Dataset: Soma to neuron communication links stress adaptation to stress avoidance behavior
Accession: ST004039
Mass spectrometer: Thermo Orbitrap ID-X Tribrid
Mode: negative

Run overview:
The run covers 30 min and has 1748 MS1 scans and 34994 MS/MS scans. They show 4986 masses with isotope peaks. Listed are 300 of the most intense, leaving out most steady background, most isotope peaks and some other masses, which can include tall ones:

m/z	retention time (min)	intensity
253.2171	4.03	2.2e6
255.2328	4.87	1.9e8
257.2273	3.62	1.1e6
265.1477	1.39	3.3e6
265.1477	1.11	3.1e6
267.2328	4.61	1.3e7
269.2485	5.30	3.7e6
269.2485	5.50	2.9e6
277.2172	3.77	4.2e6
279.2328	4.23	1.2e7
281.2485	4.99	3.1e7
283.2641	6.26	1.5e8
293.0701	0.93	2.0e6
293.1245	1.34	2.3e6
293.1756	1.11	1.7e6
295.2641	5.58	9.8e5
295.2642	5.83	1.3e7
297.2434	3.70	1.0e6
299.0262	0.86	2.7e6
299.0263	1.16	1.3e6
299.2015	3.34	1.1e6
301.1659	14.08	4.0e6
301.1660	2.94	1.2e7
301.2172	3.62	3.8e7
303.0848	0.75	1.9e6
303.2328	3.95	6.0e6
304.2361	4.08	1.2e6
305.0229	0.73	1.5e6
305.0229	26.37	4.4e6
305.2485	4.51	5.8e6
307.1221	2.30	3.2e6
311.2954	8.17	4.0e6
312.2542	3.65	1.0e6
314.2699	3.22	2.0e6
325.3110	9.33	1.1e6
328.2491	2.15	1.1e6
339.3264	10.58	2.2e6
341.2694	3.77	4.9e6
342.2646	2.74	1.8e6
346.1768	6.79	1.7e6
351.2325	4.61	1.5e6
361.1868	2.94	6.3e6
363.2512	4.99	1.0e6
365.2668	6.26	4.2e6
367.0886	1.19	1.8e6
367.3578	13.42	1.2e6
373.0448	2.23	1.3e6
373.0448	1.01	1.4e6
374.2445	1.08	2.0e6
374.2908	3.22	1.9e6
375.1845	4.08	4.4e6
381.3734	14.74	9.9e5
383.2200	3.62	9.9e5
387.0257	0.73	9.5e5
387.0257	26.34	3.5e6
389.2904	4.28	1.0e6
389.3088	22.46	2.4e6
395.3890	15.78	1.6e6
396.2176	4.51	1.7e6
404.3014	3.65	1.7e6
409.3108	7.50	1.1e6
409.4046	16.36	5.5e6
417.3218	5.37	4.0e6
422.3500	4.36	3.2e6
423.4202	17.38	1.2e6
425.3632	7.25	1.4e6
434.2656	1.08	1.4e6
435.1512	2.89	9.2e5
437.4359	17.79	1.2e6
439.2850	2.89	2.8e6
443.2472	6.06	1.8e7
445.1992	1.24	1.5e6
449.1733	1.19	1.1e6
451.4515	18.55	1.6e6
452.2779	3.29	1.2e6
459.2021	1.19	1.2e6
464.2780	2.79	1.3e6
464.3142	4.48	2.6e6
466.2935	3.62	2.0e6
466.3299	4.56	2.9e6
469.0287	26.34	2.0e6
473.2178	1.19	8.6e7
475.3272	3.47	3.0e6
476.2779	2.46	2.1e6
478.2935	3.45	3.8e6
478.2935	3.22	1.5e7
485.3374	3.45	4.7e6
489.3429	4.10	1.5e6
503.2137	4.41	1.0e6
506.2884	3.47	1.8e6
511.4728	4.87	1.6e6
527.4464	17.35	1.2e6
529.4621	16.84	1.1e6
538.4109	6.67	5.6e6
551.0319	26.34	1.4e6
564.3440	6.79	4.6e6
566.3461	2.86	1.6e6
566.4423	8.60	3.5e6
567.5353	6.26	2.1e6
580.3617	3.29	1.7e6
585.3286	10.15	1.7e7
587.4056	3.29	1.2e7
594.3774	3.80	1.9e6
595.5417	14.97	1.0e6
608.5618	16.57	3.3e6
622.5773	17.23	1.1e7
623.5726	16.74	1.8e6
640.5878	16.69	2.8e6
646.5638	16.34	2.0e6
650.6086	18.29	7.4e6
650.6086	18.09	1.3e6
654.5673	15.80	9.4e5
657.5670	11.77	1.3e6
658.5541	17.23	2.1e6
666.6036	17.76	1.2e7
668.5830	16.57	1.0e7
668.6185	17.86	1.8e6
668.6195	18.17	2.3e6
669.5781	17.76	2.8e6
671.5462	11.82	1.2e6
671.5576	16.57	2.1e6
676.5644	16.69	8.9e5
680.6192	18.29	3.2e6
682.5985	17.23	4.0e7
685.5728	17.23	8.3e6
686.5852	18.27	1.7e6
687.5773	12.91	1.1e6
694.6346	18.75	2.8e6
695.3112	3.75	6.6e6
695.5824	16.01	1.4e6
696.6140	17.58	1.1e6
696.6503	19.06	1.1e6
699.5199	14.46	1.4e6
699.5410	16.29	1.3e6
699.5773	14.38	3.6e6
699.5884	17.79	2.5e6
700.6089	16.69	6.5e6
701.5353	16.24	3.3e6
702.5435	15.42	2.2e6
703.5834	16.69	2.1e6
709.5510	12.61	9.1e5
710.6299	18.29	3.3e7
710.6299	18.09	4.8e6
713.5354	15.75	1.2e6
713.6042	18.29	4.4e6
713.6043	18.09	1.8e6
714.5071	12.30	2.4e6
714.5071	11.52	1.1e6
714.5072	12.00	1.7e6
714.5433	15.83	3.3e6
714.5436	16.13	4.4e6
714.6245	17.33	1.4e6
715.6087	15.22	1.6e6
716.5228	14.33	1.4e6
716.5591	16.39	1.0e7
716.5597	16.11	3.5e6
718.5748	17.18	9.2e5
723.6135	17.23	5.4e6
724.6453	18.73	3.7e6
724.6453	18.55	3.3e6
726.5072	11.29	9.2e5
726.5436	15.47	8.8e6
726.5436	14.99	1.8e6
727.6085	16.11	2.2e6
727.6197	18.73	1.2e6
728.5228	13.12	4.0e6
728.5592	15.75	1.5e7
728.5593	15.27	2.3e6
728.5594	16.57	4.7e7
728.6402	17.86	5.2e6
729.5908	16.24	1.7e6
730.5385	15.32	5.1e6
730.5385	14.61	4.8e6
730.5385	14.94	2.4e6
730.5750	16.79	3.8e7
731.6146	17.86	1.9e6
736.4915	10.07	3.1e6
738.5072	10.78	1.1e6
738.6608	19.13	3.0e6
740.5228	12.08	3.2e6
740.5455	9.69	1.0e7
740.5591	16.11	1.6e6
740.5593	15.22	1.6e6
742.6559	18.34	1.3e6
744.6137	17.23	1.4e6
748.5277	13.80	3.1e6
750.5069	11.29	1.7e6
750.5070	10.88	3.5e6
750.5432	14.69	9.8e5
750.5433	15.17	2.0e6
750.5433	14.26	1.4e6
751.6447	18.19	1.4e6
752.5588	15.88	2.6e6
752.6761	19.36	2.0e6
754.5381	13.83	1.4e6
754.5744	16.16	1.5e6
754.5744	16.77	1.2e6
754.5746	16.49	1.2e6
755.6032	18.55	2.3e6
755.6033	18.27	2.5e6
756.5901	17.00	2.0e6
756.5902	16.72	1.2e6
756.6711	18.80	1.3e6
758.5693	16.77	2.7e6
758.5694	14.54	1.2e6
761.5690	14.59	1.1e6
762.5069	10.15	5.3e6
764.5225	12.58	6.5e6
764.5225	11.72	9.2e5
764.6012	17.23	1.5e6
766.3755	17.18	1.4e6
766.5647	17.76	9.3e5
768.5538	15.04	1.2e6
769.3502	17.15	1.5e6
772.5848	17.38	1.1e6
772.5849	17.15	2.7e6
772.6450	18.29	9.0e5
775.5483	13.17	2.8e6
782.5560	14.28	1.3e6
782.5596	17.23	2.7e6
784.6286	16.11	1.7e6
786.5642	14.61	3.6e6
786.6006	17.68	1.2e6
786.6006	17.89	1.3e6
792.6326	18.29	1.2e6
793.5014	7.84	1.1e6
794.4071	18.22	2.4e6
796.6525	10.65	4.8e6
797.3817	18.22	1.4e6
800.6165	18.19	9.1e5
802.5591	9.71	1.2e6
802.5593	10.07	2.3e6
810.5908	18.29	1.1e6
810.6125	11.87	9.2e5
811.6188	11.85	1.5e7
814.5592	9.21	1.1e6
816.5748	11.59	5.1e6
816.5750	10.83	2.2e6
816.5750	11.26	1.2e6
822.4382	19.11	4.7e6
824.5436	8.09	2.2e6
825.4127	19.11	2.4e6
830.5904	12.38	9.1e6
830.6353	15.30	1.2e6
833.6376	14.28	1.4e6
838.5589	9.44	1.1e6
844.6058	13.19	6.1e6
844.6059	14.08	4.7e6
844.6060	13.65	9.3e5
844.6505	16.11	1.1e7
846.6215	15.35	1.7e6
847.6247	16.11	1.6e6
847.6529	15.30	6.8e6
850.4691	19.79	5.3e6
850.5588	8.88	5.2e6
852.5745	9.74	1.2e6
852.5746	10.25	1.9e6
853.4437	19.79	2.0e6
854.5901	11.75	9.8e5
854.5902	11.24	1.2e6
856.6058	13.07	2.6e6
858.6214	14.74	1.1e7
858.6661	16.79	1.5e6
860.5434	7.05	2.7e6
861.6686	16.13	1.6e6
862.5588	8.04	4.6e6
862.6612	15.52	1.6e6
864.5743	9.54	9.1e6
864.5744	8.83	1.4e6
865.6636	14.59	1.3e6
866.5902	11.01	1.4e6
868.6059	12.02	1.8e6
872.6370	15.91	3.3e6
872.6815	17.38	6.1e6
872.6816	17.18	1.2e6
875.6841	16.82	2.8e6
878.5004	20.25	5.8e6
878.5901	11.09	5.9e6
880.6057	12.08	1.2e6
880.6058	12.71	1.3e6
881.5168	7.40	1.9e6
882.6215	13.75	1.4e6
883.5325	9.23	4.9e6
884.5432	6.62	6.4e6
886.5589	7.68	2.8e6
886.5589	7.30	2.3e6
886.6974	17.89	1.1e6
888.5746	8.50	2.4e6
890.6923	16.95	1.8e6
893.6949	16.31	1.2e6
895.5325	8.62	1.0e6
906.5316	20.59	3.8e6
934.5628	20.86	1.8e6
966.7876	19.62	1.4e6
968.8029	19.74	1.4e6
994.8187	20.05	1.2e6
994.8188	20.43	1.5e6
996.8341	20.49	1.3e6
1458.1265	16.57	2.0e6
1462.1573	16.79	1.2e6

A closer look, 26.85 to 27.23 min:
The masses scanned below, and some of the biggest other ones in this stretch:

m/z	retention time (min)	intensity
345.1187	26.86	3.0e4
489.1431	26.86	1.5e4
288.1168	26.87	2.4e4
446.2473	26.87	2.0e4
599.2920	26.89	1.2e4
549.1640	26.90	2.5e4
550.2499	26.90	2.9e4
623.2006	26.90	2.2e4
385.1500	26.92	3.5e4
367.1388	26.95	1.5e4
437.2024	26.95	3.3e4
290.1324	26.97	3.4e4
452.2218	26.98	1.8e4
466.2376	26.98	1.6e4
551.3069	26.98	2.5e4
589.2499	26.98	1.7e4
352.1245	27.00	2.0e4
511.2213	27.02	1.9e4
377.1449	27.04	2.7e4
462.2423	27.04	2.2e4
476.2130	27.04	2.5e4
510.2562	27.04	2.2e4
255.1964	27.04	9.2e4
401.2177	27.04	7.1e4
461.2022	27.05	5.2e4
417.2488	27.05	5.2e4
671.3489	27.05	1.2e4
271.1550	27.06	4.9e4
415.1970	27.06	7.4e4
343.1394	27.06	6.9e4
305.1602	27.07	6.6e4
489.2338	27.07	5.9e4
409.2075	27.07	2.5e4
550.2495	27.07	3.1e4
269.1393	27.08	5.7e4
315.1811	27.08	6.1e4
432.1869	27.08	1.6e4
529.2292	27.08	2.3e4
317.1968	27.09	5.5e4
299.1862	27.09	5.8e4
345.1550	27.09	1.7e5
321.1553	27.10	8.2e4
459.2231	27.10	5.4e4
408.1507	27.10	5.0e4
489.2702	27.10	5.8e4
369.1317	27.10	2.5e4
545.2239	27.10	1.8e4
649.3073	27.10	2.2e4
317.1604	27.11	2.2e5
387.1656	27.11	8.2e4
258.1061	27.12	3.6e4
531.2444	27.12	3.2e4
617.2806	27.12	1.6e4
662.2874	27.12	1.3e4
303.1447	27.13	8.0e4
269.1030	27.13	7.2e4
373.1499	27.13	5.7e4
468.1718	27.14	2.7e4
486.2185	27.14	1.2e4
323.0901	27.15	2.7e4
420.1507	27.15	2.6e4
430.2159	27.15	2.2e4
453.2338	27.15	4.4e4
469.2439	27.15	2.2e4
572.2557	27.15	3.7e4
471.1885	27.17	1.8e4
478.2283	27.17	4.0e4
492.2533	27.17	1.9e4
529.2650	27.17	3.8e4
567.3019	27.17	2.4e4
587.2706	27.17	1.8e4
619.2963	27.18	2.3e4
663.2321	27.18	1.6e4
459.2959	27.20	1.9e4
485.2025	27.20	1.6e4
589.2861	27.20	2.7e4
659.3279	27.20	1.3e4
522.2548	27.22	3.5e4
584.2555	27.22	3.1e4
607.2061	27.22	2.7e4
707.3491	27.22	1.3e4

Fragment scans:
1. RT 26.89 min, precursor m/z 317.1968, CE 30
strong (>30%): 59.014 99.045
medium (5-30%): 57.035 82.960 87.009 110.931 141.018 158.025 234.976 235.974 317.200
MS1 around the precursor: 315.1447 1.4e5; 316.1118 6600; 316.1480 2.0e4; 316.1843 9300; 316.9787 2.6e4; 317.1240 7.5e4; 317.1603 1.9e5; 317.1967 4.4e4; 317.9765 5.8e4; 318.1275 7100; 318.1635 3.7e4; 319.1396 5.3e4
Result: Ion formula probably C16H29O6-. Estimated probability 0.61. The spectrum may be mixed.
Fragment ions: m/z 57.035 C3H5O-; m/z 59.014 C2H3O2-; m/z 87.009 C3H3O3-; m/z 99.045 C5H7O2-; m/z 317.200 precursor

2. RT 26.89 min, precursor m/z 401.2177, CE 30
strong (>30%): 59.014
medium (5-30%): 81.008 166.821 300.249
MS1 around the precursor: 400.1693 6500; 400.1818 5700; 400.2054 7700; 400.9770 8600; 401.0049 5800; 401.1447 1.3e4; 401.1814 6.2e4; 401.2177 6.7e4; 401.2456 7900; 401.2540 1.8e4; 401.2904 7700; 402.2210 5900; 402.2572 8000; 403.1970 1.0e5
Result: Ion formula probably C20H33O8-. Estimated probability 0.89. The spectrum may be mixed.
Fragment ions: m/z 59.014 C2H3O2-

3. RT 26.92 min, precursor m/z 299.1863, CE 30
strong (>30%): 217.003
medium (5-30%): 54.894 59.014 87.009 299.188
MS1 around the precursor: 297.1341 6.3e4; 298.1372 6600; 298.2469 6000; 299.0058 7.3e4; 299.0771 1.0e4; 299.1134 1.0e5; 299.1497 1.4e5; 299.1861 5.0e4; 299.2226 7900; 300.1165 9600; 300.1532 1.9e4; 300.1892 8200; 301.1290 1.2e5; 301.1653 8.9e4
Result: Ion formula probably C16H27O5-. Another ion of the same compound would help confirm this. Some main peaks are unassigned, so the spectrum may be mixed. The spectrum may be mixed.

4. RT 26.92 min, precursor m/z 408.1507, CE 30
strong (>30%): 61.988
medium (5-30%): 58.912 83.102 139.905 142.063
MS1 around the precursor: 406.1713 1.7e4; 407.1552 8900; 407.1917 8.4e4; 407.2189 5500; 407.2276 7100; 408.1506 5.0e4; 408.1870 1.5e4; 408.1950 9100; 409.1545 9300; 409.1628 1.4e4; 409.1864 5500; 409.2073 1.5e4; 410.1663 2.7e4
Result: Candidate ion formulas, none certain: C16H26NO11- 0.59. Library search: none.

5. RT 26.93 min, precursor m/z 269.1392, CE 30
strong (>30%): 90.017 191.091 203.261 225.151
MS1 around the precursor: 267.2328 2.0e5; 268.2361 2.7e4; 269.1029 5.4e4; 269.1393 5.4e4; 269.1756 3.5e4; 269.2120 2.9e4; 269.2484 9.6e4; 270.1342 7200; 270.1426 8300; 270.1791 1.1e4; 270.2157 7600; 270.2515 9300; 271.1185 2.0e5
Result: Ion formula probably C14H21O5-. The spectrum may be mixed.

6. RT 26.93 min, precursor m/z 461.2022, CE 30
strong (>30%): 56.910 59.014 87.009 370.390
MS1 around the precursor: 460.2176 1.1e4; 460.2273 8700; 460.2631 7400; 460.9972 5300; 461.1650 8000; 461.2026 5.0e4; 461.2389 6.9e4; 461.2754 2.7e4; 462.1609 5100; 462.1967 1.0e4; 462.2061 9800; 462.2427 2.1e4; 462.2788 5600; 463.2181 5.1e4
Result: The ion is C21H33O11-. Estimated probability 0.94.
Fragment ions: m/z 59.014 C2H3O2-; m/z 87.009 C3H3O3-

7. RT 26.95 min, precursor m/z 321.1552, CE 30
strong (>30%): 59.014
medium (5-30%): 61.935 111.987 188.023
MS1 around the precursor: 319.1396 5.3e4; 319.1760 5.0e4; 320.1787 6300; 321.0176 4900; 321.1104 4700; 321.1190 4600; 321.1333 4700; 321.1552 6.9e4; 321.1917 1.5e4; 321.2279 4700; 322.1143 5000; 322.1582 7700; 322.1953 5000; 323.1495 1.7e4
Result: Ion formula probably C14H25O8-. Estimated probability 0.81.
Fragment ions: m/z 59.014 C2H3O2-

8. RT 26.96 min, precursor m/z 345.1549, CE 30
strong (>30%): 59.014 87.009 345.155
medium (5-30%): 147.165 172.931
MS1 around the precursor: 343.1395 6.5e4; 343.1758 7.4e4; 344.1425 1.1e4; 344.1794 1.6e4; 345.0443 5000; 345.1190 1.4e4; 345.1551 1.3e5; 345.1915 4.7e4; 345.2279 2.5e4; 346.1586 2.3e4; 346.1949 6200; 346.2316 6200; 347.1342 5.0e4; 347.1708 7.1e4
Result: The ion is C16H25O8-. Estimated probability 0.91.
Fragment ions: m/z 59.014 C2H3O2-; m/z 87.009 C3H3O3-; m/z 345.155 precursor

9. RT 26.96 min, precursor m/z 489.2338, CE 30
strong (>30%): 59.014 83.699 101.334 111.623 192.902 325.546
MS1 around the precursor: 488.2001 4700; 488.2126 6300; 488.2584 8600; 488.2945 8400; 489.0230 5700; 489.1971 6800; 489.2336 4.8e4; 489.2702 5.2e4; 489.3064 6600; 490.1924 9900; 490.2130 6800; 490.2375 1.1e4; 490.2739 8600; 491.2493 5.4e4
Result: Ion formula probably C23H37O11-. A better scan would help confirm this. Some main peaks are unassigned, so the spectrum may be mixed. The spectrum may be mixed.

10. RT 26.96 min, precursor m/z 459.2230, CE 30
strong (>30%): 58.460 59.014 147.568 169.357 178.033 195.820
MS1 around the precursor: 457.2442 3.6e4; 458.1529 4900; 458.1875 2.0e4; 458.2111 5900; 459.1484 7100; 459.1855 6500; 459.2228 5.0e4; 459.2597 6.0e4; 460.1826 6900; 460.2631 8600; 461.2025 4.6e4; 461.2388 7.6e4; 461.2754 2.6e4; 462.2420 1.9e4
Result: Ion formula probably C22H35O10-. Another ion of the same compound would help confirm this. Some main peaks are unassigned, so the spectrum may be mixed. The spectrum may be mixed.

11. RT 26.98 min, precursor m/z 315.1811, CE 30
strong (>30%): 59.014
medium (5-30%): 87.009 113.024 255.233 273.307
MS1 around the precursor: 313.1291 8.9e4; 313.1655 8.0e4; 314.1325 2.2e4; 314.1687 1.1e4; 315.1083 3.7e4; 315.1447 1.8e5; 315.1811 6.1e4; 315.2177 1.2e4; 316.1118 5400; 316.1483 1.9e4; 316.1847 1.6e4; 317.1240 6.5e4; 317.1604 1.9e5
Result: The ion is C16H27O6-. Estimated probability 0.98.
Fragment ions: m/z 59.014 C2H3O2-; m/z 87.009 C3H3O3-; m/z 113.024 C5H5O3-

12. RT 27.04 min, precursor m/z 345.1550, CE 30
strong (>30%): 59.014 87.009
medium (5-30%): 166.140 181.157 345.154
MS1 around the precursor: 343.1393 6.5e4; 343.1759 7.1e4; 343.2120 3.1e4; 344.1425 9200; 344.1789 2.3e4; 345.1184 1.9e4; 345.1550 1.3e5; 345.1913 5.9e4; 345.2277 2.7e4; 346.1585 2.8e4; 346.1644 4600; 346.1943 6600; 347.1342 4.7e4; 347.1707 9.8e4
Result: The ion is C16H25O8-. Estimated probability 0.90.
Fragment ions: m/z 59.014 C2H3O2-; m/z 87.009 C3H3O3-; m/z 345.154 precursor

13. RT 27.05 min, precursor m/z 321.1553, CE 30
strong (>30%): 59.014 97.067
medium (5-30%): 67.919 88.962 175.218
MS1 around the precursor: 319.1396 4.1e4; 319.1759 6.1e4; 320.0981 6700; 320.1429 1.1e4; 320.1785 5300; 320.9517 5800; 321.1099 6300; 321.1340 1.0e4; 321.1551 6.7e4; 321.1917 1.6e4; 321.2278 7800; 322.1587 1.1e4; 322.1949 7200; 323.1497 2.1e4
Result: The ion is C14H25O8-. Estimated probability 0.92.
Fragment ions: m/z 59.014 C2H3O2-; m/z 97.067 C6H9O-

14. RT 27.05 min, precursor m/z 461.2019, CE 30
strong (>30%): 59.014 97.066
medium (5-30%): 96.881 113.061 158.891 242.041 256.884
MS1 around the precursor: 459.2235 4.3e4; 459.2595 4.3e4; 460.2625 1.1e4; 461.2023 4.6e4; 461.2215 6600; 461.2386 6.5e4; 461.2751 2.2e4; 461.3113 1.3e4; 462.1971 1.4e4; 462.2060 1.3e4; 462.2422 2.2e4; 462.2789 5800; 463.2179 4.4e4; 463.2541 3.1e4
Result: The ion is C21H33O11-. Estimated probability 0.97.
Fragment ions: m/z 59.014 C2H3O2-; m/z 97.066 C6H9O-; m/z 113.061 C6H9O2-

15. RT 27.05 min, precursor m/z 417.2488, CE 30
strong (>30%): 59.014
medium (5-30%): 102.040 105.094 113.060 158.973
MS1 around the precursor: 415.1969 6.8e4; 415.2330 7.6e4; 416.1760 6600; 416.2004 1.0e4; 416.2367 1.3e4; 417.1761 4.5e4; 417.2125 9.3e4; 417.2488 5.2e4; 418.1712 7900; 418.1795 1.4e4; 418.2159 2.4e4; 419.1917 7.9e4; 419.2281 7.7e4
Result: The ion is C21H37O8-. Estimated probability 0.94.
Fragment ions: m/z 59.014 C2H3O2-; m/z 113.060 C6H9O2-

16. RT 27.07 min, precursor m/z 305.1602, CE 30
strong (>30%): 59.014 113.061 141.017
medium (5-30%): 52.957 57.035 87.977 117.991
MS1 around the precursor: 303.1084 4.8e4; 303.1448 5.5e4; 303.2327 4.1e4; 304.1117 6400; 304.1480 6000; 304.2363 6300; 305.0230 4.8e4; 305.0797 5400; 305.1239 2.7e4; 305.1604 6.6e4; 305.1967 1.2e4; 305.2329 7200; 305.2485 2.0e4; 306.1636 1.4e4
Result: Ion formula probably C14H25O7-. A better scan would help confirm this. Estimated probability 0.81. The spectrum may be mixed.
Fragment ions: m/z 57.035 C3H5O-; m/z 59.014 C2H3O2-; m/z 113.061 C6H9O2-

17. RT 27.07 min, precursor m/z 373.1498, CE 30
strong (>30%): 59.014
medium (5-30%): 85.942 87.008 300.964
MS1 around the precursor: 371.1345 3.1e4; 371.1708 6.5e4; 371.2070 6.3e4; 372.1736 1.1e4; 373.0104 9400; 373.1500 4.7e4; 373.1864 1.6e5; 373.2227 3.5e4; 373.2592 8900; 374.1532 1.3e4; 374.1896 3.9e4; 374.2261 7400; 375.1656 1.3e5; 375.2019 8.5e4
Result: The ion is C17H25O9-. Estimated probability 0.94.
Fragment ions: m/z 59.014 C2H3O2-; m/z 87.008 C3H3O3-

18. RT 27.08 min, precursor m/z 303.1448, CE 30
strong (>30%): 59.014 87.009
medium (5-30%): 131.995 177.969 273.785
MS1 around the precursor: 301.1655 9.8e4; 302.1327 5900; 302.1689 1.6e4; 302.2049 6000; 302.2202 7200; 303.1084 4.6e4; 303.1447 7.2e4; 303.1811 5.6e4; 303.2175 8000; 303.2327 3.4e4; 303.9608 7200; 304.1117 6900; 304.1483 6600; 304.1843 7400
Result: Ion formula probably C14H23O7-. Estimated probability 0.54. The spectrum may be mixed.
Fragment ions: m/z 59.014 C2H3O2-; m/z 87.009 C3H3O3-

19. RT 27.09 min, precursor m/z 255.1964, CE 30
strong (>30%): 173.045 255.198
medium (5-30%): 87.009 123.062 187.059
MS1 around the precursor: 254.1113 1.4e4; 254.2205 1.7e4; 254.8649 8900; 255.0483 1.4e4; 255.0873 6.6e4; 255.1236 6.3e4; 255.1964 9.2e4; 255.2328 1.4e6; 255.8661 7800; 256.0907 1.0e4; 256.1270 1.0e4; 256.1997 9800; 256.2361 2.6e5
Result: Ion formula probably C15H27O3-. A better scan would help confirm this. The spectrum may be mixed.

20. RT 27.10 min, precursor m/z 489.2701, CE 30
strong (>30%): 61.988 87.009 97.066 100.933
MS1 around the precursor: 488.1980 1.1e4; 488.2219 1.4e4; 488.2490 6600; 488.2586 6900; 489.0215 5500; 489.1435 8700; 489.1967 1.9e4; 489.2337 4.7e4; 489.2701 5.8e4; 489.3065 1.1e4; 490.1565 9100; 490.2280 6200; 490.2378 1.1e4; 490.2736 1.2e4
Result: Ion formula probably C24H41O10-. A better scan would help confirm this. Some main peaks are unassigned, so the spectrum may be mixed. The spectrum may be mixed.

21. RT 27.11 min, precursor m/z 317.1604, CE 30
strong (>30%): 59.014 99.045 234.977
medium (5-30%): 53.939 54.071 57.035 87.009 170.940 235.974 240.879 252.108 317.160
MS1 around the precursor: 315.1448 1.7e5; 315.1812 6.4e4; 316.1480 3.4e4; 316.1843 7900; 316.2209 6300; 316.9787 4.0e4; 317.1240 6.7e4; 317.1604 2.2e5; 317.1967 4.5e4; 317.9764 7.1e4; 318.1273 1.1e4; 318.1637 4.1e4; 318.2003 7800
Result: The ion is C15H25O7-. A better scan would help confirm this. Estimated probability 0.90.
Fragment ions: m/z 57.035 C3H5O-; m/z 59.014 C2H3O2-; m/z 87.009 C3H3O3-; m/z 99.045 C5H7O2-; m/z 317.160 precursor

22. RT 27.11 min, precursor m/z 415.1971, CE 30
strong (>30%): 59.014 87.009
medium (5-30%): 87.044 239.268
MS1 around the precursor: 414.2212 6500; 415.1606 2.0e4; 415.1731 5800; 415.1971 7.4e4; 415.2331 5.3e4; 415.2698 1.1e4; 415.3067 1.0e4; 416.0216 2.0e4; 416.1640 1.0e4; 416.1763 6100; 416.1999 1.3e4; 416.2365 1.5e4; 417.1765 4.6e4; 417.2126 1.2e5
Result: The ion is C20H31O9-. A better scan would help confirm this. Estimated probability 0.94. The spectrum may be mixed.
Fragment ions: m/z 59.014 C2H3O2-; m/z 87.009 C3H3O3-; m/z 87.044 C4H7O2-

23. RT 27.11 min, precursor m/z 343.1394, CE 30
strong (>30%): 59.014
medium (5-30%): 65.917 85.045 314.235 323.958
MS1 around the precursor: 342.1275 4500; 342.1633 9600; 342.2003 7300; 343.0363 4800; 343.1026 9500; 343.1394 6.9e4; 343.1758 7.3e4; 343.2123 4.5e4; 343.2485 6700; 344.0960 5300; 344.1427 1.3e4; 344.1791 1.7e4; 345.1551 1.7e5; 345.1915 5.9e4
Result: Ion formula probably C16H23O8-. Some main peaks are unassigned, so the spectrum may be mixed. The spectrum may be mixed.

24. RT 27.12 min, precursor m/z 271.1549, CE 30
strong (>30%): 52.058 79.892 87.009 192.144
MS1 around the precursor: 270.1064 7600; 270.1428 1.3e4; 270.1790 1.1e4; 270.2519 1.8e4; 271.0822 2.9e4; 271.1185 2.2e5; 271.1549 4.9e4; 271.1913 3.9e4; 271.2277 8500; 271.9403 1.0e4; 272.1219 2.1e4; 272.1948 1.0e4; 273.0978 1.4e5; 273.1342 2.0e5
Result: Ion formula probably C14H23O5-. A better scan would help confirm this. The spectrum may be mixed.

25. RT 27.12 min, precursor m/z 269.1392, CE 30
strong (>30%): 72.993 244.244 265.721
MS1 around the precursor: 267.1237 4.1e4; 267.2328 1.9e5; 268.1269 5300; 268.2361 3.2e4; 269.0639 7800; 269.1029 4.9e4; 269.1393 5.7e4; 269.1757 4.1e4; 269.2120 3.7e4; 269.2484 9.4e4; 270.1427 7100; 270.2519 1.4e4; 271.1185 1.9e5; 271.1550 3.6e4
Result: Ion formula probably C14H21O5-. The spectrum may be mixed.

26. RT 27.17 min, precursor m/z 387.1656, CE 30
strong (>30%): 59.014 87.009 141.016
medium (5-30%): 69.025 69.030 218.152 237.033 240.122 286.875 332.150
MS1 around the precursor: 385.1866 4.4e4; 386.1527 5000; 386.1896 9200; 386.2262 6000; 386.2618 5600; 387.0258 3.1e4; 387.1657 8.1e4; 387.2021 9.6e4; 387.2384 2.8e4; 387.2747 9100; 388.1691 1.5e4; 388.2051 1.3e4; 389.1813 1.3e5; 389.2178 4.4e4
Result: Ion formula probably C18H27O9-. Estimated probability 0.65. The spectrum may be mixed.
Fragment ions: m/z 59.014 C2H3O2-; m/z 87.009 C3H3O3-

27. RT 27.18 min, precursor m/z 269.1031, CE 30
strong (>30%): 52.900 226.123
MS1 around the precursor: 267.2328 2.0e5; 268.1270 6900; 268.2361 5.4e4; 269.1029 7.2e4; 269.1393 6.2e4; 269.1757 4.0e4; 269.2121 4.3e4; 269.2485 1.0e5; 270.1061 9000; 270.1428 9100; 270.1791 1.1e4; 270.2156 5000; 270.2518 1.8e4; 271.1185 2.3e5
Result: The ion is C13H17O6-. A better scan would help confirm this. The spectrum may be mixed.

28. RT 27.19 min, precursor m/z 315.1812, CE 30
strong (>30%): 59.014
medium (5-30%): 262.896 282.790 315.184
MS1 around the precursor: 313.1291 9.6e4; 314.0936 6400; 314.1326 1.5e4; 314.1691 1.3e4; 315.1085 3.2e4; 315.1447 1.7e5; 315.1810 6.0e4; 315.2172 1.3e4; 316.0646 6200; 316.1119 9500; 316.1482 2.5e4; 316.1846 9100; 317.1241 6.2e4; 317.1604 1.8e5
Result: Ion formula probably C16H27O6-. Estimated probability 0.69. The spectrum may be mixed.
Fragment ions: m/z 59.014 C2H3O2-; m/z 315.184 precursor

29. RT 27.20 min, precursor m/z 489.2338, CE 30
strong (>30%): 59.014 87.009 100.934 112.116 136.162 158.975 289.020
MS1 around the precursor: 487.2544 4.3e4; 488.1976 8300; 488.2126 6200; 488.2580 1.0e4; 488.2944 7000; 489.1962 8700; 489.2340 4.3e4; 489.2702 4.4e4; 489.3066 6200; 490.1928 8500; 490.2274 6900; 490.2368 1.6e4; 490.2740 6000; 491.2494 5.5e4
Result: Ion formula probably C23H37O11-. Another ion of the same compound would help confirm this. Some main peaks are unassigned, so the spectrum may be mixed. The spectrum may be mixed.

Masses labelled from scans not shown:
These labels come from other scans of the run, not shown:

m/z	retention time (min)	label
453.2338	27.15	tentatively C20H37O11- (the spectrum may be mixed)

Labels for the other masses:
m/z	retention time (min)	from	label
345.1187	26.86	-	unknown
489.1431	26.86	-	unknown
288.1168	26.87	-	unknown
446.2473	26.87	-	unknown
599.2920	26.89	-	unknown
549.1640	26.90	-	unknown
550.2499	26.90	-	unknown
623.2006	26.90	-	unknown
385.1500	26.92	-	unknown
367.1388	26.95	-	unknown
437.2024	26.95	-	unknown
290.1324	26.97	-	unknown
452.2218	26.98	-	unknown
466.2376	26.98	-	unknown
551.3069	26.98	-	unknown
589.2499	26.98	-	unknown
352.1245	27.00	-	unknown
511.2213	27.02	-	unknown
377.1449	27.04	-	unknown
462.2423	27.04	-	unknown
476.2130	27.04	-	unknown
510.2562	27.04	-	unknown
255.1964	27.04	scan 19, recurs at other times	tentatively C15H27O3- (the spectrum may be mixed) (perhaps background, or a peak's tail)
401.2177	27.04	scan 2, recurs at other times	tentatively C20H33O8- (the spectrum may be mixed) (perhaps background, or a peak's tail)
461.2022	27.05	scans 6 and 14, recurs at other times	C21H33O11- (perhaps background, or a peak's tail)
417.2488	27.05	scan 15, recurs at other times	C21H37O8- (perhaps background, or a peak's tail)
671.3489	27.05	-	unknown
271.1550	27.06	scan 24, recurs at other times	tentatively C14H23O5- (the spectrum may be mixed) (perhaps background, or a peak's tail)
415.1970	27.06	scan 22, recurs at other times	probably C20H31O9- (the spectrum may be mixed) (perhaps background, or a peak's tail)
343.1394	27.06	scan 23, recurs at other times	tentatively C16H23O8- (the spectrum may be mixed) (perhaps background, or a peak's tail)
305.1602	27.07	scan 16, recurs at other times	tentatively C14H25O7- (the spectrum may be mixed) (perhaps background, or a peak's tail)
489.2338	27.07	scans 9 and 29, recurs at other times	tentatively C23H37O11- (the spectrum may be mixed) (perhaps background, or a peak's tail)
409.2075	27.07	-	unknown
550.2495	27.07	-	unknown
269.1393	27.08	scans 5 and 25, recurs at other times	tentatively C14H21O5- (the spectrum may be mixed) (perhaps background, or a peak's tail)
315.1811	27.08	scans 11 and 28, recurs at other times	C16H27O6- (perhaps background, or a peak's tail)
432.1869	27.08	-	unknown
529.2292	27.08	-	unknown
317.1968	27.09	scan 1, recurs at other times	tentatively C16H29O6- (the spectrum may be mixed) (perhaps background, or a peak's tail)
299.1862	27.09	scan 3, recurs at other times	tentatively C16H27O5- (the spectrum may be mixed) (perhaps background, or a peak's tail)
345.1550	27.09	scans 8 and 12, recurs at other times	C16H25O8- (perhaps background, or a peak's tail)
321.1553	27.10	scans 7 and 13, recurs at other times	tentatively C14H25O8- (perhaps background, or a peak's tail)
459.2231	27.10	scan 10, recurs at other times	tentatively C22H35O10- (the spectrum may be mixed) (perhaps background, or a peak's tail)
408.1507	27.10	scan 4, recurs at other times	unknown (perhaps background, or a peak's tail)
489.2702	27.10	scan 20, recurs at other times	tentatively C24H41O10- (the spectrum may be mixed) (perhaps background, or a peak's tail)
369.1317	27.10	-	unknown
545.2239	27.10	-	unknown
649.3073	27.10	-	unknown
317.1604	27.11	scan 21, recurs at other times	probably C15H25O7- (perhaps background, or a peak's tail)
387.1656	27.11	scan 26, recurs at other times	tentatively C18H27O9- (the spectrum may be mixed) (perhaps background, or a peak's tail)
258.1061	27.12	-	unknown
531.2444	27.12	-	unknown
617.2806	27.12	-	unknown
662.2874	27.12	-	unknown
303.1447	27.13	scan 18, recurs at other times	tentatively C14H23O7- (the spectrum may be mixed) (perhaps background, or a peak's tail)
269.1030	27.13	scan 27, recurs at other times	probably C13H17O6- (the spectrum may be mixed) (perhaps background, or a peak's tail)
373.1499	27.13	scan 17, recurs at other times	C17H25O9- (perhaps background, or a peak's tail)
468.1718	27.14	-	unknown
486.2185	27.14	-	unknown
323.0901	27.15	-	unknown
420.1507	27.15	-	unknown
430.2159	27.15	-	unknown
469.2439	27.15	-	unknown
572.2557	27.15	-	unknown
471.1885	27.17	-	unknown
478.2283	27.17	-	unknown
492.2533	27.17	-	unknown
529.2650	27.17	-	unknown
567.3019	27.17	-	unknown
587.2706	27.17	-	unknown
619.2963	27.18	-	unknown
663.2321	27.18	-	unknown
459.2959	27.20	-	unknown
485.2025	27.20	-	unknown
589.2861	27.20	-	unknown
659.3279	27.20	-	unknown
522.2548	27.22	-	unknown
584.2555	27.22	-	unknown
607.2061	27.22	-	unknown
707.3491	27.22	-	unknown